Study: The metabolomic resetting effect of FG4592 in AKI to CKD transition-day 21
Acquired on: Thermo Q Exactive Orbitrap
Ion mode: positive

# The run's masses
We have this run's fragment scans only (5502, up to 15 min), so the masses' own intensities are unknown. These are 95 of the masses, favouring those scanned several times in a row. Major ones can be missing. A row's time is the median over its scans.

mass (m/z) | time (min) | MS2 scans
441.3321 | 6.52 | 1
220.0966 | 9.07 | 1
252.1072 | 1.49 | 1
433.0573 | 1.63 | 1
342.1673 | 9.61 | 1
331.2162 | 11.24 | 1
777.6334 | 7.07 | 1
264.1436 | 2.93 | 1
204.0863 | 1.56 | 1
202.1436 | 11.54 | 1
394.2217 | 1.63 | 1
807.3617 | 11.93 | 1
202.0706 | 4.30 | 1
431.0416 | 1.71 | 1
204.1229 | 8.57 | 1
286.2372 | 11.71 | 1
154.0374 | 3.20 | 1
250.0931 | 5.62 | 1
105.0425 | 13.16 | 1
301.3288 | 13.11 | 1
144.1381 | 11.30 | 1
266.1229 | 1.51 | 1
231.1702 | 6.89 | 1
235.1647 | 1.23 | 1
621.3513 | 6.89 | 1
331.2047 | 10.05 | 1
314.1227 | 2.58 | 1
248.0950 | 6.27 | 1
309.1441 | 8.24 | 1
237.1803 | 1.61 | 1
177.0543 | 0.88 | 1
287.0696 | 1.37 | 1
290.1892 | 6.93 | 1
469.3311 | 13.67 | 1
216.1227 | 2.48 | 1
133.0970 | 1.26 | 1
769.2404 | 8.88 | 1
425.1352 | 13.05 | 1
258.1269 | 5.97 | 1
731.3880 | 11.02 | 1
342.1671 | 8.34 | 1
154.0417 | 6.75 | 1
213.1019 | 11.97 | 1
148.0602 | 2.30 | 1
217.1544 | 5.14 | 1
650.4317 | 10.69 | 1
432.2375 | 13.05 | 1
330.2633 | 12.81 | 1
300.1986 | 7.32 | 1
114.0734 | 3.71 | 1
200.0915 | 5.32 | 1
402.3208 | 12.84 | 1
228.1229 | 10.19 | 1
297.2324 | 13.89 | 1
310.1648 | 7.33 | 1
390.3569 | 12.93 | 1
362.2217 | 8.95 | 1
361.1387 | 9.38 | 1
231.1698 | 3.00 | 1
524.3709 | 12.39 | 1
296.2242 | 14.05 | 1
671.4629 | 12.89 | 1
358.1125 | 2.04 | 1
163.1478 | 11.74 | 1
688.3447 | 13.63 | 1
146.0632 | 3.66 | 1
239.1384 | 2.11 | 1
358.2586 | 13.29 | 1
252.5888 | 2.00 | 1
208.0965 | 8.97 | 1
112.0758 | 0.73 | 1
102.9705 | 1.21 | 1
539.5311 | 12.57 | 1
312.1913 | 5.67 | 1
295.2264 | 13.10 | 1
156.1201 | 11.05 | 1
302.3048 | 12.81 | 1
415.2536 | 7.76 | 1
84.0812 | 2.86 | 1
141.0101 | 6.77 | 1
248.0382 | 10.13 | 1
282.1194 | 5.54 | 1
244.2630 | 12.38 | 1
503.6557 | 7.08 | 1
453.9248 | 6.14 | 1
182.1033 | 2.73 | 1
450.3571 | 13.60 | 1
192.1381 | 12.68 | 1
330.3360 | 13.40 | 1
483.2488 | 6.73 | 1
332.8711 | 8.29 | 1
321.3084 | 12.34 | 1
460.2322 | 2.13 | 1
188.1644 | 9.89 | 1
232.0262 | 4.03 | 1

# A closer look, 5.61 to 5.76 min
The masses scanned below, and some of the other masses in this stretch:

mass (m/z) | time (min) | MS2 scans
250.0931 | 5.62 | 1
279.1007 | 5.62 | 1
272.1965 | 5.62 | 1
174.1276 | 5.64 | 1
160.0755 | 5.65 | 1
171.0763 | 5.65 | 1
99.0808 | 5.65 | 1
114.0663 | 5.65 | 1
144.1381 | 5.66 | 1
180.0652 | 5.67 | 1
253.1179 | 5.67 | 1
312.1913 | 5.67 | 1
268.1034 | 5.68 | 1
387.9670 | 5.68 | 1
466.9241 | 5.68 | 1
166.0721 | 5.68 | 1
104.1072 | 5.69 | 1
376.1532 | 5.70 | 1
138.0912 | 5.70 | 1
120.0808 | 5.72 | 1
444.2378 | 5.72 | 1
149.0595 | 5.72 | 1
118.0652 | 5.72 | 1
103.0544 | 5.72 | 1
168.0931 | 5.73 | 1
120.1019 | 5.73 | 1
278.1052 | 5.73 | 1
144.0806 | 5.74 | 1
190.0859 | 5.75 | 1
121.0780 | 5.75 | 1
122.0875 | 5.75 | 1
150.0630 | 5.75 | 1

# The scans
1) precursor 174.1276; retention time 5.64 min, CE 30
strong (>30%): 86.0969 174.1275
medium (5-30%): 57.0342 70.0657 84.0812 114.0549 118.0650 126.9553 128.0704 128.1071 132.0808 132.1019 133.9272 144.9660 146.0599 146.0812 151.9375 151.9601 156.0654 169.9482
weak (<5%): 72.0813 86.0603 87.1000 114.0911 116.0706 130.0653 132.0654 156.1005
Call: Tentative composition C12H16N+. The spectrum may be mixed.

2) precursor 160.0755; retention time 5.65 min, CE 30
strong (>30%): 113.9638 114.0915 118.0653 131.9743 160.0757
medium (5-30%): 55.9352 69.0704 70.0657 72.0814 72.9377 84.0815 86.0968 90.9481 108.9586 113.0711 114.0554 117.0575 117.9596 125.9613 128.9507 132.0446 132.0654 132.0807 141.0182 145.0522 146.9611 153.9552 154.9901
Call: Likely formula C10H9NO ([M+H]+, ion C10H10NO+). Much of the strong signal is not assigned to this ion. The spectrum may be mixed.

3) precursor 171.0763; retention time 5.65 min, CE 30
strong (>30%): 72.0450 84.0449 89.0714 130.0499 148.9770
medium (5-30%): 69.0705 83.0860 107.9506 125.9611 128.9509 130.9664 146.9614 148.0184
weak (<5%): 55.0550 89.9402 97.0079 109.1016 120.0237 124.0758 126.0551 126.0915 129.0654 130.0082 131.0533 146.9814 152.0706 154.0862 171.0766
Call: Composition C7H11N2O3+; not identified further. The spectrum may be mixed.
Fragment ions:
  m/z 171.0766 C7H11N2O3+ precursor
  m/z 130.0499 C5H8NO3+
  m/z 89.0714 C3H9N2O+
  m/z 84.0449 C4H6NO+
  m/z 83.0860 C6H11+
  m/z 72.0450 C3H6NO+
  m/z 69.0705 C5H9+
  m/z 55.0550 C4H7+

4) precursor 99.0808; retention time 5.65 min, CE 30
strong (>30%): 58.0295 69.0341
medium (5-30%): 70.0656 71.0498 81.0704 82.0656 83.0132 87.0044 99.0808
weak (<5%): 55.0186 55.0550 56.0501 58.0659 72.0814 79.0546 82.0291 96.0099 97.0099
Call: Tentative composition C6H11O+. The spectrum may be mixed.

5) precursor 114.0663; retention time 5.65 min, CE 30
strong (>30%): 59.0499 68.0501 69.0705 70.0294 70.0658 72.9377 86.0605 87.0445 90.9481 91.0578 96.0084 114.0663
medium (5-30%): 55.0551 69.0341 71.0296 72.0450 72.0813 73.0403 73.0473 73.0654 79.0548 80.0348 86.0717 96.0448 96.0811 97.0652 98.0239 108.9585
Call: Tentative composition C4H8N3O+. The call may need more than this one scan. The spectrum may be mixed.

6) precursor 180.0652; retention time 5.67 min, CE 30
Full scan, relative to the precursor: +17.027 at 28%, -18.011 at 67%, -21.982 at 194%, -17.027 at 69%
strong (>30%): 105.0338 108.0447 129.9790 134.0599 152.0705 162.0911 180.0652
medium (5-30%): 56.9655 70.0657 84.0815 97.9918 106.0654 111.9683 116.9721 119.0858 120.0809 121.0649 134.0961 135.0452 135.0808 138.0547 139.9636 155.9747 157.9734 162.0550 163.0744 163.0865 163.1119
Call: Likely formula C9H9NO3 ([M+H]+, ion C9H10NO3+).
Possible structures for C9H9NO3 [M+H]+ (probability):
  0.10 Hippuric acid, O=C(O)CNC(=O)c1ccccc1
  0.10 CC1C(=O)OCc2ccc(C=O)n21
  0.04 N-(3,4-dihydroxyphenyl)prop-2-enamide, C=CC(=O)Nc1ccc(O)c(O)c1
  0.76 other
Fragment ions:
  m/z 180.0652 C9H10NO3+ precursor
  m/z 162.0550 C9H8NO2+
  m/z 152.0705 C8H10NO2+
  m/z 138.0547 C7H8NO2+
  m/z 135.0452 C8H7O2+
  m/z 134.0599 C8H8NO+
  m/z 121.0649 C8H9O+
  m/z 108.0447 C6H6NO+
  m/z 106.0654 C7H8N+
  m/z 105.0338 C7H5O+

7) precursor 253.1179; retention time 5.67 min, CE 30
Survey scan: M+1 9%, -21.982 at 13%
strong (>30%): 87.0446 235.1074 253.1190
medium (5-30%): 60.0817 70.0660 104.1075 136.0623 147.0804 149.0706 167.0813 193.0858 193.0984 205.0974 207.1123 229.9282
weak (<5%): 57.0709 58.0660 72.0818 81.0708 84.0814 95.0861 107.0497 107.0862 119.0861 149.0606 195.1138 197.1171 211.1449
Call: Tentative composition C12H17N2O4+.
Fragment ions:
  m/z 253.1190 C12H17N2O4+ precursor
  m/z 235.1074 C12H15N2O3+
  m/z 207.1123 C11H15N2O2+
  m/z 205.0974 C11H13N2O2+
  m/z 197.1171 C11H17O3+
  m/z 195.1138 C10H15N2O2+
  m/z 193.0984 C10H13N2O2+
  m/z 193.0858 C11H13O3+
  m/z 167.0813 C8H11N2O2+
  m/z 149.0706 C8H9N2O+
  m/z 149.0606 C9H9O2+
  m/z 147.0804 C10H11O+
  m/z 119.0861 C9H11+
  m/z 107.0862 C8H11+
  m/z 107.0497 C7H7O+
  m/z 95.0861 C7H11+
  m/z 87.0446 C4H7O2+
  m/z 84.0814 C5H10N+
  m/z 81.0708 C6H9+
  m/z 72.0818 C4H10N+
  m/z 70.0660 C4H8N+
  m/z 60.0817 C3H10N+
  m/z 58.0660 C3H8N+
  m/z 57.0709 C4H9+

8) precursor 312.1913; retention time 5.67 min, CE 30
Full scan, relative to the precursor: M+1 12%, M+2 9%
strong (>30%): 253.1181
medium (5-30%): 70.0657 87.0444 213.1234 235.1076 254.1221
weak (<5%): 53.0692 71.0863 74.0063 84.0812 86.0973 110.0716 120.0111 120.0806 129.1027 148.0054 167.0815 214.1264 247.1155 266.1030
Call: Tentative composition C15H26N3O4+.
Fragment ions:
  m/z 253.1181 C12H17N2O4+
  m/z 235.1076 C12H15N2O3+
  m/z 213.1234 C10H17N2O3+
  m/z 87.0444 C4H7O2+
  m/z 70.0657 C4H8N+

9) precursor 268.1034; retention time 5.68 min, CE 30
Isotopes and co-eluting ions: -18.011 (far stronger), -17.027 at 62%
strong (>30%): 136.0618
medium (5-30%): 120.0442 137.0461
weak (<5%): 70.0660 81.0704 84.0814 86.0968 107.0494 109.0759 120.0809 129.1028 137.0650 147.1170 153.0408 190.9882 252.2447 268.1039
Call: [M+H]+ of C10H13N5O4; probably Adenosine, Nc1ncnc2c1ncn2C1OC(CO)C(O)C1O or a near isomer. Class: Purine nucleosides.
Possible structures for C10H13N5O4 [M+H]+ (probability):
  0.38 Adenosine, Nc1ncnc2c1ncn2C1OC(CO)C(O)C1O
  0.62 other
Fragment ions:
  m/z 268.1039 C10H14N5O4+ precursor
  m/z 137.0461 C5H5N4O+
  m/z 136.0618 C5H6N5+
  m/z 120.0442 C7H6NO+

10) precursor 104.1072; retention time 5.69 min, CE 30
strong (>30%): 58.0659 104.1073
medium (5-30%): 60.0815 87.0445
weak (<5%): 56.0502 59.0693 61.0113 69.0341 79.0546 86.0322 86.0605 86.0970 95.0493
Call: [M]+ of C5H14NO; probably Choline, C[N+](C)(C)CCO or a near isomer. Class: Organonitrogen compounds. The spectrum may be mixed.
Possible structures for C5H14NO [M]+ (probability):
  0.47 Choline, C[N+](C)(C)CCO
  0.53 other
Fragment ions:
  m/z 104.1073 C5H14NO+ precursor
  m/z 60.0815 C3H10N+
  m/z 58.0659 C3H8N+

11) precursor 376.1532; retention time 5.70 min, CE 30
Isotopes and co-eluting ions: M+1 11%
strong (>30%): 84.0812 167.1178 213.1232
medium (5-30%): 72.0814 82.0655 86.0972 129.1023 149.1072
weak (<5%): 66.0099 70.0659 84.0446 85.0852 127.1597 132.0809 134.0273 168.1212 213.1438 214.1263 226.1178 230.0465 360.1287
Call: Tentative formulas, best first: C15H26N3O6S+, score 0.45. Small ions: 149.1072 C9H13N2+, 129.1023 C6H13N2O+, 86.0972 C5H12N+, 84.0812 C5H10N+, 82.0655 C5H8N+, 72.0814 C4H10N+.

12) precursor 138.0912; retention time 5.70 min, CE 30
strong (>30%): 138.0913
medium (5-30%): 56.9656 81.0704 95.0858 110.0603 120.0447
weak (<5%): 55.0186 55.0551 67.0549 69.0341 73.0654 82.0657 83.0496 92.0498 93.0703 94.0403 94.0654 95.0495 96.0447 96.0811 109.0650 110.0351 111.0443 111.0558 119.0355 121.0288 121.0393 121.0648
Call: Composition C8H12NO+; not identified further.
Possible structures for C8H11NO [M+H]+ (probability):
  0.08 Tyramine, NCCc1ccc(O)cc1
  0.03 4-Methoxybenzylamine, COc1ccc(CN)cc1
  0.89 other
Fragment ions:
  m/z 138.0913 C8H12NO+ precursor
  m/z 121.0648 C8H9O+
  m/z 110.0603 C6H8NO+
  m/z 109.0650 C7H9O+
  m/z 96.0811 C6H10N+
  m/z 96.0447 C5H6NO+
  m/z 95.0858 C7H11+
  m/z 95.0495 C6H7O+
  m/z 94.0654 C6H8N+
  m/z 93.0703 C7H9+
  m/z 92.0498 C6H6N+
  m/z 83.0496 C5H7O+
  m/z 82.0657 C5H8N+
  m/z 81.0704 C6H9+
  m/z 73.0654 C4H9O+
  m/z 69.0341 C4H5O+
  m/z 67.0549 C5H7+
  m/z 55.0551 C4H7+
  m/z 55.0186 C3H3O+

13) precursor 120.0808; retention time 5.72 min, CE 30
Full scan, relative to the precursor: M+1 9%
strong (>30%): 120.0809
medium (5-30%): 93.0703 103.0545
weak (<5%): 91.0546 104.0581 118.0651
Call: Composition C8H10N+; not identified further.
Fragment ions:
  m/z 120.0809 C8H10N+ precursor
  m/z 103.0545 C8H7+
  m/z 93.0703 C7H9+
  m/z 91.0546 C7H7+

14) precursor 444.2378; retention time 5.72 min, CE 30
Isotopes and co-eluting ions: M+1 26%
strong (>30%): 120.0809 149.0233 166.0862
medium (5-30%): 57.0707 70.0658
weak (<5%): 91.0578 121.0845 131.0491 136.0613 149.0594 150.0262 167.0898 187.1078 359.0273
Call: Small ions: 120.0809 C8H10N+, 70.0658 C4H8N+.

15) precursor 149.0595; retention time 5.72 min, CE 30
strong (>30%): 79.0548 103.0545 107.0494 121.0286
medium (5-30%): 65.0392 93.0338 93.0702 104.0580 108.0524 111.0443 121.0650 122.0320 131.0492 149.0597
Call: Composition C9H9O2+; not identified further.
Fragment ions:
  m/z 149.0597 C9H9O2+ precursor
  m/z 131.0492 C9H7O+
  m/z 121.0650 C8H9O+
  m/z 121.0286 C7H5O2+
  m/z 111.0443 C6H7O2+
  m/z 107.0494 C7H7O+
  m/z 103.0545 C8H7+
  m/z 93.0702 C7H9+
  m/z 93.0338 C6H5O+
  m/z 79.0548 C6H7+
  m/z 65.0392 C5H5+

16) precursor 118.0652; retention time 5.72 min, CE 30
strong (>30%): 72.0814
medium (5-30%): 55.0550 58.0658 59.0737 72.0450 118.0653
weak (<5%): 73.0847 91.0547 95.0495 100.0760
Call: Composition C8H8N+; not identified further. The spectrum may be mixed.

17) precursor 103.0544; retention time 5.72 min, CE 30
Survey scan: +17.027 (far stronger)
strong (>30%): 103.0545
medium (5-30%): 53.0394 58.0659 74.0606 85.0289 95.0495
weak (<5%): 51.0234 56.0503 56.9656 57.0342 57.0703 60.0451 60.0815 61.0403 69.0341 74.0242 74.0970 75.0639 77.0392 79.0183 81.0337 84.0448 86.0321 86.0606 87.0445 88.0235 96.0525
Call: Composition C8H7+; not identified further. Possibly formed in the source.

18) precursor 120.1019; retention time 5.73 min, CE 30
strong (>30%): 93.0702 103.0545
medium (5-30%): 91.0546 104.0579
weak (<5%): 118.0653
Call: Unknown. The spectrum may be mixed.

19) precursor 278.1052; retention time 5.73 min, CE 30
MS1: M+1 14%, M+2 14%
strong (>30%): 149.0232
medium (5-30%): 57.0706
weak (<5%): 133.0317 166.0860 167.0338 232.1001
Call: Formula C11H19NO5S ([M+H]+), rings plus double bonds: 3. No structure assigned.
Fragment ions:
  m/z 167.0338 C8H7O4+
  m/z 149.0232 C8H5O3+
  m/z 57.0706 C4H9+

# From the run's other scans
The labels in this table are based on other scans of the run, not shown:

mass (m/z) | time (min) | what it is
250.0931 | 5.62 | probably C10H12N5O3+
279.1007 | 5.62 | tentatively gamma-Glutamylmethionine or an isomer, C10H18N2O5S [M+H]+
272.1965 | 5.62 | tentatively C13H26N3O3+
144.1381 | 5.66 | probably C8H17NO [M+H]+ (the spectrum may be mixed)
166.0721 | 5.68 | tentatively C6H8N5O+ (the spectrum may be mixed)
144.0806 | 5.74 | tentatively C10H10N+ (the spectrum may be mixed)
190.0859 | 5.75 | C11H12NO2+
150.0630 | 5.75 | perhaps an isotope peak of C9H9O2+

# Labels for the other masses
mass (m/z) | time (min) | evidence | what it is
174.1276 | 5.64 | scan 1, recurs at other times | tentatively C12H16N+ (the spectrum may be mixed) (perhaps background, or a peak's tail)
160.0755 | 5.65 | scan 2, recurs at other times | probably C10H9NO [M+H]+ (the spectrum may be mixed) (perhaps background, or a peak's tail)
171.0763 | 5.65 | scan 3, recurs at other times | C7H11N2O3+ (the spectrum may be mixed) (perhaps background, or a peak's tail)
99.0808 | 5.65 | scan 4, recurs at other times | tentatively C6H11O+ (the spectrum may be mixed) (perhaps background, or a peak's tail)
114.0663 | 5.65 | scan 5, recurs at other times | tentatively C4H8N3O+ (the spectrum may be mixed) (perhaps background, or a peak's tail)
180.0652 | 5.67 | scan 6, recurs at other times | probably C9H9NO3 [M+H]+ (perhaps background, or a peak's tail)
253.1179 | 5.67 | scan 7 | tentatively C12H17N2O4+
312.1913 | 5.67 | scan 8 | tentatively C15H26N3O4+
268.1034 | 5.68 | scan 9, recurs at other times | likely Adenosine or an isomer, C10H13N5O4 [M+H]+ (perhaps background, or a peak's tail)
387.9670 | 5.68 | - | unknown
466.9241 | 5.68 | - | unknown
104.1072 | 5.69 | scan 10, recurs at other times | likely Choline or an isomer, C5H14NO [M]+ (the spectrum may be mixed) (perhaps background, or a peak's tail)
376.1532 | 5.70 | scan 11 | unknown
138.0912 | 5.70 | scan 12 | C8H12NO+
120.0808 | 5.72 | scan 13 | C8H10N+
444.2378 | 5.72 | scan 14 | unknown
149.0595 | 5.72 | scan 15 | C9H9O2+
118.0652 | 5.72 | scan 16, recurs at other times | probably C8H8N+ (the spectrum may be mixed) (perhaps background, or a peak's tail)
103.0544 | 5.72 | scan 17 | probably C8H7+
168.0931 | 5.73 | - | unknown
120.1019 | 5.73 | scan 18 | unknown
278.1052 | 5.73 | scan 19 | probably C11H19NO5S [M+H]+
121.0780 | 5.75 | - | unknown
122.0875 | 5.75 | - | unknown